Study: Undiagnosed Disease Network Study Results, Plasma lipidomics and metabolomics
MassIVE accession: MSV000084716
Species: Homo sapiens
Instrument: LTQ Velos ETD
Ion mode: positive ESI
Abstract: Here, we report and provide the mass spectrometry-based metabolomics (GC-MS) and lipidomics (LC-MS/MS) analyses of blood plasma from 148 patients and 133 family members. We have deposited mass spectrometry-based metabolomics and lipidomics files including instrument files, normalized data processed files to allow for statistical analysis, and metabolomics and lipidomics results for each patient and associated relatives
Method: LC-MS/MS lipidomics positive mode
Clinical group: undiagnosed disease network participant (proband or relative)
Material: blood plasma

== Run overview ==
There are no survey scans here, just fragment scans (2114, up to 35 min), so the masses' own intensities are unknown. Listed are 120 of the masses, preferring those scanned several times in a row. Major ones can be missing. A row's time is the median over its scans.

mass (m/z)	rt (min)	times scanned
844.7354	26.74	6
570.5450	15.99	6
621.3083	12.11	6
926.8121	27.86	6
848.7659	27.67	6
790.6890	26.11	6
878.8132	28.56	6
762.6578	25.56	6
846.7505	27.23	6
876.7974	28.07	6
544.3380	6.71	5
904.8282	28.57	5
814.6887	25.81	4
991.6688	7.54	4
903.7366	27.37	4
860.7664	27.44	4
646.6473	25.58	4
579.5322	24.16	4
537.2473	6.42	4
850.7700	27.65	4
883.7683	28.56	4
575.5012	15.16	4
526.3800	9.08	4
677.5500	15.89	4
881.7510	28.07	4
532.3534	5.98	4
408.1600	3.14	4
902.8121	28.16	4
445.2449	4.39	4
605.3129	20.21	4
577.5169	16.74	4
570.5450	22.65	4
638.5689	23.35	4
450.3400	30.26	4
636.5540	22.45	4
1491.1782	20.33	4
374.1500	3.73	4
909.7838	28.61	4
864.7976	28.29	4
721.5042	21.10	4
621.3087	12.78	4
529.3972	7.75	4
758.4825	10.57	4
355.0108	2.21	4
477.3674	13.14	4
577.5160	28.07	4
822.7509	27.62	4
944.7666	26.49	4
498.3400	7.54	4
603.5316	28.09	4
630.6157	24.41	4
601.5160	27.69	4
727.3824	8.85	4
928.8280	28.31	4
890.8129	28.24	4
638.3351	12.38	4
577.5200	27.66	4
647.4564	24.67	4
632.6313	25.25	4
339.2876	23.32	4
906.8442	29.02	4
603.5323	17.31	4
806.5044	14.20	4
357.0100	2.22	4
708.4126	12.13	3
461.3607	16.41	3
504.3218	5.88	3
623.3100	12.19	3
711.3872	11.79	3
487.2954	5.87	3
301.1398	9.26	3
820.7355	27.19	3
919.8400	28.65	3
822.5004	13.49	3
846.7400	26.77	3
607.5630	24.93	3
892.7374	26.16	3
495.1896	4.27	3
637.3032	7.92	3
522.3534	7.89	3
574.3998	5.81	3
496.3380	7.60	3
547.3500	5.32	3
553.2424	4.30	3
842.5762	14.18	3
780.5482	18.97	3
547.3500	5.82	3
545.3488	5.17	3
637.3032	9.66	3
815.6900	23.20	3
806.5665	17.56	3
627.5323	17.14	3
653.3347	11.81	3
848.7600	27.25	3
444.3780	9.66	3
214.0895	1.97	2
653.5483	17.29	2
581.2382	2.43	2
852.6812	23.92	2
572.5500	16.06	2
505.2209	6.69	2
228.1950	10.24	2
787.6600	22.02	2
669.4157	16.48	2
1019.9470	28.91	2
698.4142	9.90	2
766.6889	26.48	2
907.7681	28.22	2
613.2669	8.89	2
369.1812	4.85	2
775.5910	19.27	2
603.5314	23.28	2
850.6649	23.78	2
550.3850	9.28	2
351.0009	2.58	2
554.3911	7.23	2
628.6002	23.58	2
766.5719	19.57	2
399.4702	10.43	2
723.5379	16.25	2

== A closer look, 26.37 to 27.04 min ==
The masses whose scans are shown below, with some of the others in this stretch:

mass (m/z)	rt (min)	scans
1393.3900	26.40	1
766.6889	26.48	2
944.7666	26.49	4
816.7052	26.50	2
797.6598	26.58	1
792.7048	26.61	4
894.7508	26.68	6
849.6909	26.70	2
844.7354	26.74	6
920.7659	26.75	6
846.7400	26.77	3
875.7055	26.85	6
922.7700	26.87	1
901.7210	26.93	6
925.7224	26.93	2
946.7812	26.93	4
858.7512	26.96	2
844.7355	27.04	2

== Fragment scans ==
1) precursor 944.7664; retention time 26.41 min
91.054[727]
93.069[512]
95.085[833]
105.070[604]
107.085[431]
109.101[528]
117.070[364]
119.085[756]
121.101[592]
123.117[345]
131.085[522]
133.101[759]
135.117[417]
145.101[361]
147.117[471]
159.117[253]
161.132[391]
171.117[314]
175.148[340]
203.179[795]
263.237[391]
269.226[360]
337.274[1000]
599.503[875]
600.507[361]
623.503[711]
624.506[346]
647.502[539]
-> [M+NH4]+ of TG 58:10, C61H98O6 (rule-based lipid annotation).
Peaks:
  91.054 C7H7+
  93.069 C7H9+
  95.085 C7H11+
  105.070 C8H9+
  107.085 C8H11+
  109.101 C8H13+
  117.070 C9H9+
  119.085 C9H11+
  121.101 C9H13+
  123.117 C9H15+
  131.085 C10H11+
  133.101 C10H13+
  135.117 C10H15+
  145.101 C11H13+
  147.117 C11H15+
  159.117 C12H15+
  161.132 C12H17+
  171.117 C13H15+
  175.148 C13H19+
  203.179 C15H23+
  263.237 C18H31O+
  269.226 C20H29+
  337.274 C21H37O3+
  599.503 C39H67O4+
  623.503 C41H67O4+
  647.502 C43H67O4+

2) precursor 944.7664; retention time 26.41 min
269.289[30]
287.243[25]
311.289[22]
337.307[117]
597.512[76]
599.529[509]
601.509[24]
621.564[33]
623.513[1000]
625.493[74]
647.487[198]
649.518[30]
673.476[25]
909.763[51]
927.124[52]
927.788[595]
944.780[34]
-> Best ion formula, uncertain: C61H102NO6+.

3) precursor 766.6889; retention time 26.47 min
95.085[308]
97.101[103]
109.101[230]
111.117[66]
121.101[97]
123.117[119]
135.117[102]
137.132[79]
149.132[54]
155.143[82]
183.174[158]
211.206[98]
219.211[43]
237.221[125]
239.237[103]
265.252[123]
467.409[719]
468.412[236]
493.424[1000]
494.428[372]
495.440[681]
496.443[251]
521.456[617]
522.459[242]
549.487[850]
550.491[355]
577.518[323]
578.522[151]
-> Level 3: TG 44:1 | C47H88O6 | [M+NH4]+.
Peaks:
  95.085 C7H11+
  97.101 C7H13+
  109.101 C8H13+
  111.117 C8H15+
  121.101 C9H13+
  123.117 C9H15+
  135.117 C10H15+
  137.132 C10H17+
  149.132 C11H17+
  155.143 C10H19O+
  183.174 C12H23O+
  211.206 C14H27O+
  219.211 C16H27+
  237.221 C16H29O+
  239.237 C16H31O+
  265.252 C18H33O+
  467.409 C29H55O4+
  493.424 C31H57O4+
  495.440 C31H59O4+
  521.456 C33H61O4+
  549.487 C35H65O4+
  577.518 C37H69O4+

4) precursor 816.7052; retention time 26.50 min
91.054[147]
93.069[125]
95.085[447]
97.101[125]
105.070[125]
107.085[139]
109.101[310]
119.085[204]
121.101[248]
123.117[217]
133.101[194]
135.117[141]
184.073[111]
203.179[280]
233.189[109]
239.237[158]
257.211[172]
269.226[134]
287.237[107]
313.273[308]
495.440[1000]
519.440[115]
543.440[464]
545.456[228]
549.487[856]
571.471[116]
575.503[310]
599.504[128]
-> Lipid: TG 48:4 (C51H90O6, [M+NH4]+).
Peaks:
  91.054 C7H7+
  93.069 C7H9+
  95.085 C7H11+
  97.101 C7H13+
  105.070 C8H9+
  107.085 C8H11+
  109.101 C8H13+
  119.085 C9H11+
  121.101 C9H13+
  123.117 C9H15+
  133.101 C10H13+
  135.117 C10H15+
  203.179 C15H23+
  233.189 C16H25O+
  239.237 C16H31O+
  257.211 C15H29O3+
  269.226 C20H29+
  287.237 C20H31O+
  313.273 C19H37O3+
  495.440 C31H59O4+
  519.440 C33H59O4+
  543.440 C35H59O4+
  545.456 C35H61O4+
  549.487 C35H65O4+
  571.471 C37H63O4+
  575.503 C37H67O4+
  599.504 C39H67O4+

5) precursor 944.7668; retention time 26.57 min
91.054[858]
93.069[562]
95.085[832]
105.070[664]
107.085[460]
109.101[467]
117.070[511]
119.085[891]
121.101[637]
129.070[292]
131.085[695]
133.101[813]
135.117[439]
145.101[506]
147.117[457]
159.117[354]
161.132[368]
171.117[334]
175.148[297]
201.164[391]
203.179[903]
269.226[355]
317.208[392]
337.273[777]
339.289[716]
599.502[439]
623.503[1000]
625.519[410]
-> Level 3: TG 58:10 | C61H98O6 | [M+NH4]+. Sum composition; the individual chains are not resolved.
Peaks:
  91.054 C7H7+
  93.069 C7H9+
  95.085 C7H11+
  105.070 C8H9+
  107.085 C8H11+
  109.101 C8H13+
  117.070 C9H9+
  119.085 C9H11+
  121.101 C9H13+
  129.070 C10H9+
  131.085 C10H11+
  133.101 C10H13+
  135.117 C10H15+
  145.101 C11H13+
  147.117 C11H15+
  159.117 C12H15+
  161.132 C12H17+
  171.117 C13H15+
  175.148 C13H19+
  201.164 C15H21+
  203.179 C15H23+
  269.226 C20H29+
  337.273 C21H37O3+
  339.289 C21H39O3+
  599.502 C39H67O4+
  623.503 C41H67O4+
  625.519 C41H69O4+

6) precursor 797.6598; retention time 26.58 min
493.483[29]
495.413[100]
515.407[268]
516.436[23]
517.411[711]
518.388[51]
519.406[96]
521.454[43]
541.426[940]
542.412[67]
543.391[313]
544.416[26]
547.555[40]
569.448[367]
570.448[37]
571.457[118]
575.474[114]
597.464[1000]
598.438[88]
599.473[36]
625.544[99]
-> Best ion formula, uncertain: C49H90NaO6+. A better scan would help confirm this.

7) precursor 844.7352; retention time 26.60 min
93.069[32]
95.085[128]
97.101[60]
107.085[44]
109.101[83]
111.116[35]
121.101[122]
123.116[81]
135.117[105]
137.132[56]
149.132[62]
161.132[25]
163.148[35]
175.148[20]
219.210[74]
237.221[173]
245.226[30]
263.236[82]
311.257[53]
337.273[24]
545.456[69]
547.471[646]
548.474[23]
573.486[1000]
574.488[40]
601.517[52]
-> triacylglycerol; TG 50:4; C53H94O6; [M+NH4]+. Only the total of carbons and double bonds is known.
Peaks:
  95.085 C7H11+
  97.101 C7H13+
  107.085 C8H11+
  109.101 C8H13+
  121.101 C9H13+
  123.116 C9H15+
  135.117 C10H15+
  137.132 C10H17+
  149.132 C11H17+
  219.210 C16H27+
  237.221 C16H29O+
  263.236 C18H31O+
  311.257 C19H35O3+
  545.456 C35H61O4+
  547.471 C35H63O4+
  573.486 C37H65O4+
  601.517 C39H69O4+

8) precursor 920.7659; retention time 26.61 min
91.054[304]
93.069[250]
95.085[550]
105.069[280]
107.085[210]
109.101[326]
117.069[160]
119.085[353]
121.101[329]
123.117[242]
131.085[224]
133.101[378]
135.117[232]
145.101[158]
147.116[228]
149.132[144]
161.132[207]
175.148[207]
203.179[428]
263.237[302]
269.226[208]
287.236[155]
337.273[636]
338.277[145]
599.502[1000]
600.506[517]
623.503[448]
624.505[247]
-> Level 3: TG 56:8 | C59H98O6 | [M+NH4]+.
Peaks:
  91.054 C7H7+
  93.069 C7H9+
  95.085 C7H11+
  105.069 C8H9+
  107.085 C8H11+
  109.101 C8H13+
  117.069 C9H9+
  119.085 C9H11+
  121.101 C9H13+
  123.117 C9H15+
  131.085 C10H11+
  133.101 C10H13+
  135.117 C10H15+
  145.101 C11H13+
  147.116 C11H15+
  149.132 C11H17+
  161.132 C12H17+
  175.148 C13H19+
  203.179 C15H23+
  263.237 C18H31O+
  269.226 C20H29+
  287.236 C20H31O+
  337.273 C21H37O3+
  599.502 C39H67O4+
  623.503 C41H67O4+

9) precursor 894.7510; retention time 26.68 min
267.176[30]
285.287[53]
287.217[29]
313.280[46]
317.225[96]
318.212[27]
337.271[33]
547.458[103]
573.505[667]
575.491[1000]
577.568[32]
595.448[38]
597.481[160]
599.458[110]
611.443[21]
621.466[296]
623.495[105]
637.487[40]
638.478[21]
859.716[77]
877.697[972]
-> Composition C57H100NO6+; not identified further. Estimated probability 0.92. Class: Glycerolipids.
Peaks:
  317.225 C24H29+
  547.458 C34H61NO4+•
  573.505 C34H69O6+
  575.491 C36H65NO4+•
  859.716 C57H95O5+ (H2O + NH3 lost)

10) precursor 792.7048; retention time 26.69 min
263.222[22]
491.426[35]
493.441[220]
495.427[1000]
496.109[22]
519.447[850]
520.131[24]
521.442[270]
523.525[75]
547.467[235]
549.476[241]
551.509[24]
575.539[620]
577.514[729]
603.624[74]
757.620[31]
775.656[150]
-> Composition C49H94NO6+; not identified further. Estimated probability 1.00. Class: Glycerolipids.
Peaks:
  521.442 C32H59NO4+•
  549.476 C34H63NO4+•
  575.539 C38H71O3+

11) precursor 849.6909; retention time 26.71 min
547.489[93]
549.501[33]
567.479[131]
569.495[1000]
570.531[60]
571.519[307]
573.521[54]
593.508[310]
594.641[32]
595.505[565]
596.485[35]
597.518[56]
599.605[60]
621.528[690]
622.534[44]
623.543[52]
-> Elutes with scan 7, and the two masses fit one molecule, C53H94O6, as [M+NH4]+ there and [M+Na]+ here. The ion is then C53H94NaO6+.

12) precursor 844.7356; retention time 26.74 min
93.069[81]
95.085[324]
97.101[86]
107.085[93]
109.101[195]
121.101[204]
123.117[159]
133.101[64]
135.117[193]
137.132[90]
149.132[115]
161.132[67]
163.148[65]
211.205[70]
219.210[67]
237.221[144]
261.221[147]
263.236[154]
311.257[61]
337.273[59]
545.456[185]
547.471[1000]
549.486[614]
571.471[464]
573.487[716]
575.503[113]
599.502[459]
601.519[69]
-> triacylglycerol; TG 50:4; C53H94O6; [M+NH4]+.
Peaks:
  93.069 C7H9+
  95.085 C7H11+
  97.101 C7H13+
  107.085 C8H11+
  109.101 C8H13+
  121.101 C9H13+
  123.117 C9H15+
  133.101 C10H13+
  135.117 C10H15+
  137.132 C10H17+
  149.132 C11H17+
  161.132 C12H17+
  163.148 C12H19+
  211.205 C14H27O+
  219.210 C16H27+
  237.221 C16H29O+
  261.221 C18H29O+
  263.236 C18H31O+
  311.257 C19H35O3+
  337.273 C21H37O3+
  545.456 C35H61O4+
  547.471 C35H63O4+
  549.486 C35H65O4+
  571.471 C37H63O4+
  573.487 C37H65O4+
  575.503 C37H67O4+
  599.502 C39H67O4+
  601.519 C39H69O4+

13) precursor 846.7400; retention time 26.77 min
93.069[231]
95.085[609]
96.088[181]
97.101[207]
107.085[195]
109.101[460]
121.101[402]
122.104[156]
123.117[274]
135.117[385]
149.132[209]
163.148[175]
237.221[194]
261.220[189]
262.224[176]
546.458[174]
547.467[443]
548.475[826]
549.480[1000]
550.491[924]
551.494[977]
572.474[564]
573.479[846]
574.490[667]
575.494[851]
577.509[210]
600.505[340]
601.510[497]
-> Best ion formula, uncertain: C53H98NO6+. What was isolated is the M+2 isotope of that ion.

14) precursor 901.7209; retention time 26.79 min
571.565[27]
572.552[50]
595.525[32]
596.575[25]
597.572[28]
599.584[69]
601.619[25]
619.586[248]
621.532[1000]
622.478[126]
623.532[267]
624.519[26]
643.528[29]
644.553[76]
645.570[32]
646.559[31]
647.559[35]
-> Composition C57H98NaO6+; not identified further. A better scan would help confirm this.

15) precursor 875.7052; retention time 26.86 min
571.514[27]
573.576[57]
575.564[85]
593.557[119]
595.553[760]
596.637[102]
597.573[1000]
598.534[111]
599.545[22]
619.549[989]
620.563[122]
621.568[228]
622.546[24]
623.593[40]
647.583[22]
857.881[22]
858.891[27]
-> Composition C55H96NaO6+; not identified further. A better scan would help confirm this.

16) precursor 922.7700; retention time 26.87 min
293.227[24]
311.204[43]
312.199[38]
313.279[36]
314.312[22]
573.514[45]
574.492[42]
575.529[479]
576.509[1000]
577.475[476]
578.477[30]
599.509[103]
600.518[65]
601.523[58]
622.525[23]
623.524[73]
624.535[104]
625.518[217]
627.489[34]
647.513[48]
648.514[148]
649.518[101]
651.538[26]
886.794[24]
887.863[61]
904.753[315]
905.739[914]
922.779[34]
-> Best ion formula, uncertain: C59H102NO6+. What was isolated is the M+2 isotope of that ion.

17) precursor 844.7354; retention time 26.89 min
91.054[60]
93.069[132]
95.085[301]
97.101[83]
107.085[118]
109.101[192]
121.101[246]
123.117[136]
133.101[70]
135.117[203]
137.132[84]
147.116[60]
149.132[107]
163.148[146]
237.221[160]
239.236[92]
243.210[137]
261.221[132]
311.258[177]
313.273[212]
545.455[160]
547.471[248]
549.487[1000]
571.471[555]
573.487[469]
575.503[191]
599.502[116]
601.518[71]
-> Lipid: TG 50:4 (C53H94O6, [M+NH4]+). Sum composition; the individual chains are not resolved.
Peaks:
  91.054 C7H7+
  93.069 C7H9+
  95.085 C7H11+
  97.101 C7H13+
  107.085 C8H11+
  109.101 C8H13+
  121.101 C9H13+
  123.117 C9H15+
  133.101 C10H13+
  135.117 C10H15+
  137.132 C10H17+
  147.116 C11H15+
  149.132 C11H17+
  163.148 C12H19+
  237.221 C16H29O+
  239.236 C16H31O+
  243.210 C18H27+
  261.221 C18H29O+
  311.258 C19H35O3+
  313.273 C19H37O3+
  545.455 C35H61O4+
  547.471 C35H63O4+
  549.487 C35H65O4+
  571.471 C37H63O4+
  573.487 C37H65O4+
  575.503 C37H67O4+
  599.502 C39H67O4+
  601.518 C39H69O4+

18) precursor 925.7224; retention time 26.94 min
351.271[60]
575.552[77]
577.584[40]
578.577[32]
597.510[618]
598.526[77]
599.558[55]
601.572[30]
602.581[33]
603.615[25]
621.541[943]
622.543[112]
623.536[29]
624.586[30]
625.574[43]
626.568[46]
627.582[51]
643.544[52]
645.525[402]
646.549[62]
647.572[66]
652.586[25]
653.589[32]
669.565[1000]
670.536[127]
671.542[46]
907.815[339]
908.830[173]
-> Composition C59H98NaO6+; not identified further. A better scan would help confirm this.

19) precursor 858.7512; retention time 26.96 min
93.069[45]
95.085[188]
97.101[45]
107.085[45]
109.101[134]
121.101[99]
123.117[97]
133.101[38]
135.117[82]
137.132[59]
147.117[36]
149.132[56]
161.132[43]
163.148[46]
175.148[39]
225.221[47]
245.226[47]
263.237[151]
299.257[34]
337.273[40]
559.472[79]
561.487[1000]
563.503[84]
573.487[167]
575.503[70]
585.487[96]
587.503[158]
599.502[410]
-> triacylglycerol; TG 51:4; C54H96O6; [M+NH4]+. Only the total of carbons and double bonds is known.
Peaks:
  93.069 C7H9+
  95.085 C7H11+
  97.101 C7H13+
  107.085 C8H11+
  109.101 C8H13+
  121.101 C9H13+
  123.117 C9H15+
  135.117 C10H15+
  137.132 C10H17+
  149.132 C11H17+
  161.132 C12H17+
  163.148 C12H19+
  225.221 C15H29O+
  245.226 C18H29+
  263.237 C18H31O+
  337.273 C21H37O3+
  559.472 C36H63O4+
  561.487 C36H65O4+
  563.503 C36H67O4+
  573.487 C37H65O4+
  575.503 C37H67O4+
  585.487 C38H65O4+
  587.503 C38H67O4+
  599.502 C39H67O4+

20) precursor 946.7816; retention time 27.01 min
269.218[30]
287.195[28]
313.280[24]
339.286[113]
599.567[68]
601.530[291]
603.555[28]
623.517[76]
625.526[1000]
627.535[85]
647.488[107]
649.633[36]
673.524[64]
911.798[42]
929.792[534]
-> Composition C61H104NO6+; not identified further. Estimated probability 1.00. Class: Glycerolipids.
Peaks:
  647.488 C42H65NO4+•

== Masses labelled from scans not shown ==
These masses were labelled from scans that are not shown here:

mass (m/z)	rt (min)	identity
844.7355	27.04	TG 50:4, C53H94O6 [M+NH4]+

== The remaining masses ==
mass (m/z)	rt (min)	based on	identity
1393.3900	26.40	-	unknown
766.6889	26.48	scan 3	TG 44:1, C47H88O6 [M+NH4]+
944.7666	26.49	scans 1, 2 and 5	TG 58:10, C61H98O6 [M+NH4]+
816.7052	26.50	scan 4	TG 48:4, C51H90O6 [M+NH4]+
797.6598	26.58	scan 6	tentatively C49H90NaO6+
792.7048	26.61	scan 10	C49H94NO6+
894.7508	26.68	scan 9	C57H100NO6+
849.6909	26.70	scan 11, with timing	probably [M+Na]+ of the molecule that gives 844.7354 (TG 50:4)
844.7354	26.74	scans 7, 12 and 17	TG 50:4, C53H94O6 [M+NH4]+
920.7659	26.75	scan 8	TG 56:8, C59H98O6 [M+NH4]+
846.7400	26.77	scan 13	perhaps an isotope peak of C53H98NO6+
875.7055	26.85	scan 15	probably C55H96NaO6+
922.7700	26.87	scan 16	perhaps an isotope peak of C59H102NO6+
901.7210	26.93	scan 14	probably C57H98NaO6+
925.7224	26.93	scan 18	probably C59H98NaO6+
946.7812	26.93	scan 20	C61H104NO6+
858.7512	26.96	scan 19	TG 51:4, C54H96O6 [M+NH4]+

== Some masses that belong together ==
- At 26.74 min, 2 masses probably come from one molecule, TG 50:4 (C53H94O6): 844.7354 [M+NH4]+ and 849.6909 [M+Na]+.